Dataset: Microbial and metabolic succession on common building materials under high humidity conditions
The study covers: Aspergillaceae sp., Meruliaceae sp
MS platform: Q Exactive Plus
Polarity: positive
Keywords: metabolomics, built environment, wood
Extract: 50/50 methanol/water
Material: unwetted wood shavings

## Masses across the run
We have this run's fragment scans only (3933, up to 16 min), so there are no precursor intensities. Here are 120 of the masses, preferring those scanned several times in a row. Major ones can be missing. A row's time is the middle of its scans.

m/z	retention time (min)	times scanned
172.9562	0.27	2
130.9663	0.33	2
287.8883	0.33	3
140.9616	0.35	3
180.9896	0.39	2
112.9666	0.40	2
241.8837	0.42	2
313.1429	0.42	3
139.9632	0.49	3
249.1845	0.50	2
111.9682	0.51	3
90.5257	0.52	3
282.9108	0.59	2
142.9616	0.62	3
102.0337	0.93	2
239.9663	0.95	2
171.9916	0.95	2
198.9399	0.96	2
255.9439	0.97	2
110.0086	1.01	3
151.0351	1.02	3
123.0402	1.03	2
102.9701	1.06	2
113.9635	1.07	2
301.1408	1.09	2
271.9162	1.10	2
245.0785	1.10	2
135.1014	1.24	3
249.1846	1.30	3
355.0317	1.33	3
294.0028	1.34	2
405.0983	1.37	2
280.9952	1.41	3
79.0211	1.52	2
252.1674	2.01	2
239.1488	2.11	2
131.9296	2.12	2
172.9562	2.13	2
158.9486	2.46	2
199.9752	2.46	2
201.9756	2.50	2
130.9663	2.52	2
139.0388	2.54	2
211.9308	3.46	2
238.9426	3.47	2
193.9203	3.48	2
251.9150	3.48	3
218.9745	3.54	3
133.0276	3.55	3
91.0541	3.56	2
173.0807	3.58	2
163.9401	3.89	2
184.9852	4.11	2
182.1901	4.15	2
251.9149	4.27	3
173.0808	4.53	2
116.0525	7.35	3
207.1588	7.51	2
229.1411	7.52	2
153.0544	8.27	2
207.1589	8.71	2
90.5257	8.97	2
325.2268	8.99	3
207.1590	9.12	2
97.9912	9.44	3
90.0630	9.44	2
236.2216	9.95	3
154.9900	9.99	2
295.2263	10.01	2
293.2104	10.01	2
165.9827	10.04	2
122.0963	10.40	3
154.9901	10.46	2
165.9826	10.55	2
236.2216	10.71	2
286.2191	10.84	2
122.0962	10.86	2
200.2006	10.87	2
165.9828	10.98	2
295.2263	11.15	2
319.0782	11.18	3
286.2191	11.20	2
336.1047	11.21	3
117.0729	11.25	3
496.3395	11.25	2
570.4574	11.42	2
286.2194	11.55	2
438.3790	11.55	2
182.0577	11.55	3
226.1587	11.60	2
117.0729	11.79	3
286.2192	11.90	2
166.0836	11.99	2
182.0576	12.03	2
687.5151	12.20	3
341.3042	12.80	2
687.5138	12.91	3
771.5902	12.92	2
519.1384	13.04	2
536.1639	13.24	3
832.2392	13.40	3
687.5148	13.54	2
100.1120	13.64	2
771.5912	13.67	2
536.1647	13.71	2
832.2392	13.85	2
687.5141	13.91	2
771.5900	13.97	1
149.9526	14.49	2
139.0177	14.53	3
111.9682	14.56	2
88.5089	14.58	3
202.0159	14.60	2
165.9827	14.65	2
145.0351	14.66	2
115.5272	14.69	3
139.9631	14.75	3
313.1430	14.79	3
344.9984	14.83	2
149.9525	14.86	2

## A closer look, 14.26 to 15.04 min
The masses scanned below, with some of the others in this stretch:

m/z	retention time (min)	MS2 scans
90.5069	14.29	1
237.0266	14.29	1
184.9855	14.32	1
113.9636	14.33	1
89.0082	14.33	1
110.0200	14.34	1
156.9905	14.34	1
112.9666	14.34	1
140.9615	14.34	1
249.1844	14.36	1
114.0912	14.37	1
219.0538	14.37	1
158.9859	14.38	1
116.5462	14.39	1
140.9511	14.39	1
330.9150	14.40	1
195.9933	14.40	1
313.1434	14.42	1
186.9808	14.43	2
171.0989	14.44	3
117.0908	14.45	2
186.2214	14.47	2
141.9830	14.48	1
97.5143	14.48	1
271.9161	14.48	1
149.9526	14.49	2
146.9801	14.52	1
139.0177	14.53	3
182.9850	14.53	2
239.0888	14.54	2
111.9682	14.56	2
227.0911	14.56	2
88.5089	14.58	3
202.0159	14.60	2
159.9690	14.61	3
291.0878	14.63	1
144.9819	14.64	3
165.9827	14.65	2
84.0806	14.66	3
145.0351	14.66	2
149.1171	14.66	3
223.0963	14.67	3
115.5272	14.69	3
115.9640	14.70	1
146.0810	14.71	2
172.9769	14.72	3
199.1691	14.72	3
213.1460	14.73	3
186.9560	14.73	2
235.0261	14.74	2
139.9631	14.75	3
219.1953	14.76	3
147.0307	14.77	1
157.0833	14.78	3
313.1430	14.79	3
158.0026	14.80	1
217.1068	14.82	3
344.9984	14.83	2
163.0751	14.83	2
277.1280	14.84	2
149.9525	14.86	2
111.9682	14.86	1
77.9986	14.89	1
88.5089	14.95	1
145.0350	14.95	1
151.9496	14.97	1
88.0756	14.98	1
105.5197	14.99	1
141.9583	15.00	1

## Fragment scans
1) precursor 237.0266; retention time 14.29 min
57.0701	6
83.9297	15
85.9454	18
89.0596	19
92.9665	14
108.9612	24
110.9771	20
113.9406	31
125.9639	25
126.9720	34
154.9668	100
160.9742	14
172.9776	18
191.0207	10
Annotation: Likely inorganic or metal-containing ion. Estimated probability 0.80.

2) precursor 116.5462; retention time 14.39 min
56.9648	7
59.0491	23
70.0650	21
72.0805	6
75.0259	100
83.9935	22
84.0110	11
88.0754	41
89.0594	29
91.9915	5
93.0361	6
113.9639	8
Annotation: Unassigned.

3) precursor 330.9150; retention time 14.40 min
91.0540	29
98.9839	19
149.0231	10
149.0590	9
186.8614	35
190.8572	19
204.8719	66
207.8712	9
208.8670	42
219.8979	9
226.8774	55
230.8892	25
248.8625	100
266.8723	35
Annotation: Likely inorganic or metal-containing ion. Estimated probability 0.80.

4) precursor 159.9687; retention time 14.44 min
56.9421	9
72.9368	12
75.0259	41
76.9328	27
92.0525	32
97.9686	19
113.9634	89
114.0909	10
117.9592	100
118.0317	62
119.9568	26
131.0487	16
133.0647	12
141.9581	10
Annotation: Likely inorganic or metal-containing ion. Estimated probability 0.80.

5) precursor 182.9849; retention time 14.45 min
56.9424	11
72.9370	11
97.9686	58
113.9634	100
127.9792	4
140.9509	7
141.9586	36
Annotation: Likely inorganic or metal-containing ion. Estimated probability 0.80.

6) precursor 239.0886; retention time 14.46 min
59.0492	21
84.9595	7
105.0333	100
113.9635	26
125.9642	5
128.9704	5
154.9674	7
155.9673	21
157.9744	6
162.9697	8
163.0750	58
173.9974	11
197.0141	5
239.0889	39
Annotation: Tentatively Lactone G (AA-DEG), O=C1CCCCC(=O)OCCOCCO1 (C10H16O5, [M+Na]+). This ion alone may not settle the call. Estimated probability 0.63.
Assigned peaks:
  59.0492 C3H7O+
  105.0333 C7H5O+
  163.0750 C10H11O2+
  239.0889 C10H16NaO5+ (precursor)

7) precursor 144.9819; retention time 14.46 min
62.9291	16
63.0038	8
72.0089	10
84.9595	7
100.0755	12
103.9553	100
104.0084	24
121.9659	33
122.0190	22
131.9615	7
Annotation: Likely inorganic or metal-containing ion. A better scan would help confirm this. Estimated probability 0.74.

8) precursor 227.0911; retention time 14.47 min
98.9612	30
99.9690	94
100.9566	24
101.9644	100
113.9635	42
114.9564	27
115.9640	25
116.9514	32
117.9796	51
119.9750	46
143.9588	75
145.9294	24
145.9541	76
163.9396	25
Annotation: C11H15O5+; most likely C11H14O5 as [M+H]+. No structure assigned. Much of the strong signal is not assigned to this ion.

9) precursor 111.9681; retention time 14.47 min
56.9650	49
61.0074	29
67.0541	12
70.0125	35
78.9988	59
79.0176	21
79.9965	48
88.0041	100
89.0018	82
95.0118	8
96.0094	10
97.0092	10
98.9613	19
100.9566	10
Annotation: Unknown.

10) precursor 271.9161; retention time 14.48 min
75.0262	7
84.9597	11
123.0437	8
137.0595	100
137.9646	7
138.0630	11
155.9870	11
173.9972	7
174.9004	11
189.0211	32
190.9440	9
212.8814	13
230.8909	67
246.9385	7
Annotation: Likely inorganic or metal-containing ion. A better scan would help confirm this. Estimated probability 0.78.

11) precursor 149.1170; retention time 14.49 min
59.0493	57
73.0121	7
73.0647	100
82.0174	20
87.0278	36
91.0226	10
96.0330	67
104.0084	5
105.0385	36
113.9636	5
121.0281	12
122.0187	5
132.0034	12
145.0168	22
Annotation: C7H17O3+; most likely C7H16O3 as [M+H]+. No structure assigned.

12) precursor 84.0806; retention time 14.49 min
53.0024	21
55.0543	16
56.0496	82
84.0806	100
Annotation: The ion is C5H10N+. Estimated probability 0.92.
Assigned peaks:
  55.0543 C4H7+ loss of CH3N
  56.0496 C3H6N+ loss of C2H4
  84.0806 C5H10N+ (precursor)
Candidates for C5H9N [M+H]+, with the chance of each:
  0.11 Pentanenitrile, CCCCC#N
  0.04 2-ethenylazetidine, C=CC1CCN1
  0.04 2-Methylbutyronitrile, CCC(C)C#N
  0.04 1-methyl-1-azaspiro[2.2]pentane, CN1CC12CC2
  0.04 Tetrahydropyridine, C1=CNCCC1
  0.73 none of these

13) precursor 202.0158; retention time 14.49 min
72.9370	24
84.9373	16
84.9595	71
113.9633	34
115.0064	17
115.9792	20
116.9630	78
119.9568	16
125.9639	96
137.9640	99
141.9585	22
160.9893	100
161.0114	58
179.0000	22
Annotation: Likely inorganic or metal-containing ion. Estimated probability 0.80.

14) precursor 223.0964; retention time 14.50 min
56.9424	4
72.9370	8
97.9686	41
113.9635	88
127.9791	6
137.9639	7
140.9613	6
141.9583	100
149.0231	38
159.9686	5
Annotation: The ion is C12H15O4+. A better scan would help confirm this. Much of the strong signal is not assigned to this ion.

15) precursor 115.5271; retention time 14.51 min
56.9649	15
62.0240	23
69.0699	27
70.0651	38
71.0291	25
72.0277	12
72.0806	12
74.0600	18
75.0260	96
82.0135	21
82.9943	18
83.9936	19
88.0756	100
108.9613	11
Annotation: Unknown.

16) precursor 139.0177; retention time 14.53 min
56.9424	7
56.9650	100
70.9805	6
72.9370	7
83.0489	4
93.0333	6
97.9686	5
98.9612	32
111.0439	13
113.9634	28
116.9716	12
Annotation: Likely inorganic or metal-containing ion. A better scan would help confirm this. Estimated probability 0.78.

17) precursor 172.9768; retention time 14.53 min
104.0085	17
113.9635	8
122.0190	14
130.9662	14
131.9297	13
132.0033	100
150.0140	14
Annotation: Likely inorganic or metal-containing ion. Estimated probability 0.80.

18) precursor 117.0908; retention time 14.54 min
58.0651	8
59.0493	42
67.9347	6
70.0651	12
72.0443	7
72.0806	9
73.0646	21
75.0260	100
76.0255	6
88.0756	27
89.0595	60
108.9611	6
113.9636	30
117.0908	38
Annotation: Neutral losses: C2H4 to 89.0595. By mass alone: 89.0595 C4H9O2+, 88.0756 C4H10NO+, 72.0806 C4H10N+, 72.0443 C3H6NO+, 70.0651 C4H8N+, 59.0493 C3H7O+, 58.0651 C3H8N+.

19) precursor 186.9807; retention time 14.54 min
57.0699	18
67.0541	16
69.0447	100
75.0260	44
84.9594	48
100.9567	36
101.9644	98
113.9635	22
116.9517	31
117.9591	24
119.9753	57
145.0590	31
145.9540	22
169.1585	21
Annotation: Likely inorganic or metal-containing ion. Estimated probability 0.80.

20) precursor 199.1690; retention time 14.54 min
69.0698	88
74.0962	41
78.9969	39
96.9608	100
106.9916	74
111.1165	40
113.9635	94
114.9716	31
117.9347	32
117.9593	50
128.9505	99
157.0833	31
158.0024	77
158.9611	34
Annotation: C12H23O2+; most likely C12H22O2 as [M+H]+. No structure assigned. Much of the strong signal is not assigned to this ion.

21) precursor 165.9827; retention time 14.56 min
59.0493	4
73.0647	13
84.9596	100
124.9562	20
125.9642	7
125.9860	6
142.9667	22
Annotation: Likely inorganic or metal-containing ion. Estimated probability 0.80.

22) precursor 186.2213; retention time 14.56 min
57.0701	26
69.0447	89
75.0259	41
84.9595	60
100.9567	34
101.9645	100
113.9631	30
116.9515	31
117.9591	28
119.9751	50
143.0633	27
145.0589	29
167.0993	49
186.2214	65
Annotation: Ion formula probably C12H28N+. Much of the strong signal is not assigned to this ion.

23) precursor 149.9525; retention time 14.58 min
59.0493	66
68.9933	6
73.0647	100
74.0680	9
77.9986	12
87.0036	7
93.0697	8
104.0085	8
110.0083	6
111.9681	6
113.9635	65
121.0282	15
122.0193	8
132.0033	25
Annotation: No confident match or formula.

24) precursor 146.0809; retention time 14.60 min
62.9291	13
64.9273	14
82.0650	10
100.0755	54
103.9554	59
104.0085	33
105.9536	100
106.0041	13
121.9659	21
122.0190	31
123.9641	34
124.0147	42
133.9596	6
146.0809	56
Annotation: C6H12NO3+; most likely C6H11NO3 as [M+H]+. No structure assigned. Much of the strong signal is not assigned to this ion.

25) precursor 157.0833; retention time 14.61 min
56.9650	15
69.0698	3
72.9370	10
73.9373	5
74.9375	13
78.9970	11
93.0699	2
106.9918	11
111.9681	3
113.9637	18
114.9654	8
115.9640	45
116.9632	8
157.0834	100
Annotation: The ion is C6H14NaO3+. This ion alone may not settle the call. Much of the strong signal is not assigned to this ion.

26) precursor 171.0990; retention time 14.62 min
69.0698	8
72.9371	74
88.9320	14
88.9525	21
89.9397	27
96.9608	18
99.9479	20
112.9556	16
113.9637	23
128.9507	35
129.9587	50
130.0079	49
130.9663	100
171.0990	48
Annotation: The ion is C7H16NaO3+. This ion alone may not settle the call. Much of the strong signal is not assigned to this ion.

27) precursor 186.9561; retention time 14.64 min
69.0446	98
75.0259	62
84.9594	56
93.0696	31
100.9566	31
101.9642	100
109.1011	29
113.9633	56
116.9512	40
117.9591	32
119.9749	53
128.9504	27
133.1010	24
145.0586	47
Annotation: Likely inorganic or metal-containing ion. Estimated probability 0.80.

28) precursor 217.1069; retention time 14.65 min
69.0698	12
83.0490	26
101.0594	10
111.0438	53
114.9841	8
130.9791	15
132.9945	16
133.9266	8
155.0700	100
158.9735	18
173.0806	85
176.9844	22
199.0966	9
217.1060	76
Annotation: The ion is C10H17O5+. Estimated probability 0.93.
Assigned peaks:
  69.0698 C5H9+
  83.0490 C5H7O+
  101.0594 C5H9O2+
  111.0438 C6H7O2+
  155.0700 C8H11O3+ loss of C2H6O2
  173.0806 C8H13O4+ loss of C2H4O
  199.0966 C10H15O4+ loss of H2O
  217.1060 C10H17O5+ (precursor)

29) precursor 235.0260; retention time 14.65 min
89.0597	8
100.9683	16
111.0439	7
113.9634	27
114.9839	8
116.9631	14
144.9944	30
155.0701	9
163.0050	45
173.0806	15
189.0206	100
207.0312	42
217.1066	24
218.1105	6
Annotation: Reads as iron adduct ion (FeC7H15O5+). Estimated probability 0.90.

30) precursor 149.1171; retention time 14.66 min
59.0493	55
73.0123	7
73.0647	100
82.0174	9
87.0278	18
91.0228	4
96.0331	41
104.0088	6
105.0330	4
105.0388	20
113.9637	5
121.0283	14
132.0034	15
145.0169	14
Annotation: C7H17O3+; most likely C7H16O3 as [M+H]+. No structure assigned. Estimated probability 0.95. Likely class: Organooxygen compounds.
Assigned peaks:
  59.0493 C3H7O+ loss of C4H10O2
  73.0647 C4H9O+ loss of C3H8O2
Candidates for C7H16O3 [M+H]+, with the chance of each:
  0.08 1-(1-methoxypropan-2-yloxy)propan-2-ol, COCC(C)OCC(C)O
  0.03 2-(2-methoxypropoxy)propan-1-ol, COC(C)COC(C)CO
  0.03 1-(2-methoxypropoxy)propan-2-ol, COC(C)COCC(C)O
  0.86 none of these

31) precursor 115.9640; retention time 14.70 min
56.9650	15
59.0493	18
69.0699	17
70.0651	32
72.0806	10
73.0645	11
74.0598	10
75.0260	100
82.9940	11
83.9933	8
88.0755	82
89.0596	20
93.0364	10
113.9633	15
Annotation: Unknown.

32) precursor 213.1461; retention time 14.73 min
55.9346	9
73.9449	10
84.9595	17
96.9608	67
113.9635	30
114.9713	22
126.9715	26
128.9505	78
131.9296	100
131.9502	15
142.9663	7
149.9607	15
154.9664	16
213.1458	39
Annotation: Ion formula probably C10H22NaO3+. This ion alone may not settle the call. Much of the strong signal is not assigned to this ion.

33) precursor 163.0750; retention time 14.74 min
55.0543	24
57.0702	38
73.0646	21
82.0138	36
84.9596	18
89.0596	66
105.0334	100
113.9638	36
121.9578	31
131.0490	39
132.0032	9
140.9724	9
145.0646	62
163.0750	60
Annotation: The ion is C10H11O2+.

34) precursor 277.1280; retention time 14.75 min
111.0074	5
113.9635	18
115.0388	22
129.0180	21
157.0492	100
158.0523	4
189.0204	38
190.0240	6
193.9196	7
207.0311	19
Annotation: By mass alone: 115.0388 C5H7O3+.

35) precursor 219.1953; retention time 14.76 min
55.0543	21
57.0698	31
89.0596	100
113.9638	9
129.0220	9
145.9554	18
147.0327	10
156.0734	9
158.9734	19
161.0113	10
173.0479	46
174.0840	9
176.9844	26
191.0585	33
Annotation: C12H27O3+; most likely C12H26O3 as [M+H]+. No structure assigned.

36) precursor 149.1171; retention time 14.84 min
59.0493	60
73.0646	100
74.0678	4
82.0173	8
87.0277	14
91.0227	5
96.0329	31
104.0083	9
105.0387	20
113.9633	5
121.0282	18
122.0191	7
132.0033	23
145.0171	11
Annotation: C7H17O3+; most likely C7H16O3 as [M+H]+. No structure assigned. Estimated probability 0.95.
Assigned peaks:
  59.0493 C3H7O+ loss of C4H10O2
  73.0646 C4H9O+ loss of C3H8O2
Candidates for C7H16O3 [M+H]+, with the chance of each:
  0.08 1-(1-methoxypropan-2-yloxy)propan-2-ol, COCC(C)OCC(C)O
  0.03 2-(2-methoxypropoxy)propan-1-ol, COC(C)COC(C)CO
  0.03 1-(2-methoxypropoxy)propan-2-ol, COC(C)COCC(C)O
  0.86 none of these

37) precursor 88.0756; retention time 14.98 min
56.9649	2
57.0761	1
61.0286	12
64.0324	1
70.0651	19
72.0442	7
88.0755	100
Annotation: C4H10NO+; most likely C4H9NO as [M+H]+. No structure assigned. Estimated probability 0.93.
Assigned peaks:
  70.0651 C4H8N+ loss of H2O
  72.0442 C3H6NO+ loss of CH4
  88.0755 C4H10NO+ (precursor)
Candidates for C4H9NO [M+H]+, with the chance of each:
  0.18 Dimethylacetamide, CC(=O)N(C)C
  0.11 Butyramide, CCCC(N)=O
  0.10 2-(1-Aziridinyl)ethanol, OCCN1CC1
  0.07 Isobutyramide, CC(C)C(N)=O
  0.03 N-ethylacetamide, CCNC(C)=O
  0.51 none of these

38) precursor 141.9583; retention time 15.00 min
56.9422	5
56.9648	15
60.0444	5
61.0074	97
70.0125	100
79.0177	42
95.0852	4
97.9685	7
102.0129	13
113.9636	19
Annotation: Neutral losses: CO to 113.9636.

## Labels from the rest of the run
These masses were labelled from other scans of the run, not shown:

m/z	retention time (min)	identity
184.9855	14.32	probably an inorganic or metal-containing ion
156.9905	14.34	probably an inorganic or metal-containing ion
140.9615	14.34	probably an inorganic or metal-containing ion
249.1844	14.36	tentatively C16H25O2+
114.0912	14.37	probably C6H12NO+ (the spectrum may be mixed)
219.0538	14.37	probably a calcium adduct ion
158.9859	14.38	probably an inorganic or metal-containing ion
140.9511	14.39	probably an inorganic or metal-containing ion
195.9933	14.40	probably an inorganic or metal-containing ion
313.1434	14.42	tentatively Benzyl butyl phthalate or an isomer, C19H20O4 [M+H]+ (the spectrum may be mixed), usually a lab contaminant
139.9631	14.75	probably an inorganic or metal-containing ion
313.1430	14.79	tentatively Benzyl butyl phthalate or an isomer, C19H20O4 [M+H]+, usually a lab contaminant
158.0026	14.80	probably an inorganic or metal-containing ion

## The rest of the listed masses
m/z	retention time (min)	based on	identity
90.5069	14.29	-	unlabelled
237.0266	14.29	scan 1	probably an inorganic or metal-containing ion
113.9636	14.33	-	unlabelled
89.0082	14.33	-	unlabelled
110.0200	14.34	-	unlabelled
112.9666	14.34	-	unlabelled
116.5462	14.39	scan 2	unlabelled
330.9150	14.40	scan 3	probably an inorganic or metal-containing ion
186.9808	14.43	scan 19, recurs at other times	probably an inorganic or metal-containing ion (perhaps background, or a peak's tail)
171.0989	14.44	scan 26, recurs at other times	probably C7H16NaO3+ (the spectrum may be mixed) (perhaps background, or a peak's tail)
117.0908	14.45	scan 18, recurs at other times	unlabelled (perhaps background, or a peak's tail)
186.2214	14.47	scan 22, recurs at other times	tentatively C12H28N+ (the spectrum may be mixed) (perhaps background, or a peak's tail)
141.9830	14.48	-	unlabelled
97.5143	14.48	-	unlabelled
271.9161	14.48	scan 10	probably an inorganic or metal-containing ion
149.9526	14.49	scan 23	unlabelled
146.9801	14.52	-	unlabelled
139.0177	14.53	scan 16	probably an inorganic or metal-containing ion
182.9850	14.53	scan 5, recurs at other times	probably an inorganic or metal-containing ion (perhaps background, or a peak's tail)
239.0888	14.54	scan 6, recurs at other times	tentatively Lactone G (AA-DEG), C10H16O5 [M+Na]+, usually a lab contaminant (perhaps background, or a peak's tail)
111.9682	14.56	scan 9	unlabelled
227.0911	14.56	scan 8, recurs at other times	probably C11H14O5 [M+H]+ (the spectrum may be mixed) (perhaps background, or a peak's tail)
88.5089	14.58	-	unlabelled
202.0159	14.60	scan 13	probably an inorganic or metal-containing ion
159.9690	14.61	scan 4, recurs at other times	probably an inorganic or metal-containing ion (perhaps background, or a peak's tail)
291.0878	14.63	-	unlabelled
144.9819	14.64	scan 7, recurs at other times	probably an inorganic or metal-containing ion (perhaps background, or a peak's tail)
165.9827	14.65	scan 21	probably an inorganic or metal-containing ion
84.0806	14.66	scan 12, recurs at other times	C5H10N+ (perhaps background, or a peak's tail)
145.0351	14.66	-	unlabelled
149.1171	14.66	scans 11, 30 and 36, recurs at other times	probably C7H16O3 [M+H]+ (perhaps background, or a peak's tail)
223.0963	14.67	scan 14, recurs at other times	probably C12H15O4+ (the spectrum may be mixed) (perhaps background, or a peak's tail)
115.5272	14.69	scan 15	unlabelled
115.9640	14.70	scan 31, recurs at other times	unlabelled (perhaps background, or a peak's tail)
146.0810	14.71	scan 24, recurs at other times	probably C6H11NO3 [M+H]+ (the spectrum may be mixed) (perhaps background, or a peak's tail)
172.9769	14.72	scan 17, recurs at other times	probably an inorganic or metal-containing ion (perhaps background, or a peak's tail)
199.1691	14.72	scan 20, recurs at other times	probably C12H22O2 [M+H]+ (the spectrum may be mixed) (perhaps background, or a peak's tail)
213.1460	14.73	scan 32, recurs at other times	tentatively C10H22NaO3+ (the spectrum may be mixed) (perhaps background, or a peak's tail)
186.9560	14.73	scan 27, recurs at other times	probably an inorganic or metal-containing ion (perhaps background, or a peak's tail)
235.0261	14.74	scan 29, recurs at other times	probably an iron adduct ion (perhaps background, or a peak's tail)
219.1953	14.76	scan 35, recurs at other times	probably C12H26O3 [M+H]+ (perhaps background, or a peak's tail)
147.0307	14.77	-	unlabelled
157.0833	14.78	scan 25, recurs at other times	probably C6H14NaO3+ (the spectrum may be mixed) (perhaps background, or a peak's tail)
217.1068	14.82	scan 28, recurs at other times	C10H17O5+ (perhaps background, or a peak's tail)
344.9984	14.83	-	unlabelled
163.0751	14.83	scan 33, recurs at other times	probably C10H11O2+ (perhaps background, or a peak's tail)
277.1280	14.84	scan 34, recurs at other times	unlabelled (perhaps background, or a peak's tail)
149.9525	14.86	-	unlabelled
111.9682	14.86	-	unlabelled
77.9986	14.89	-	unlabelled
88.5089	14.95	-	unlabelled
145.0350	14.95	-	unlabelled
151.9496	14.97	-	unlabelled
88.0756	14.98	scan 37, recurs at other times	probably C4H9NO [M+H]+ (perhaps background, or a peak's tail)
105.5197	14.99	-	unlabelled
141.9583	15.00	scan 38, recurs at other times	unlabelled (perhaps background, or a peak's tail)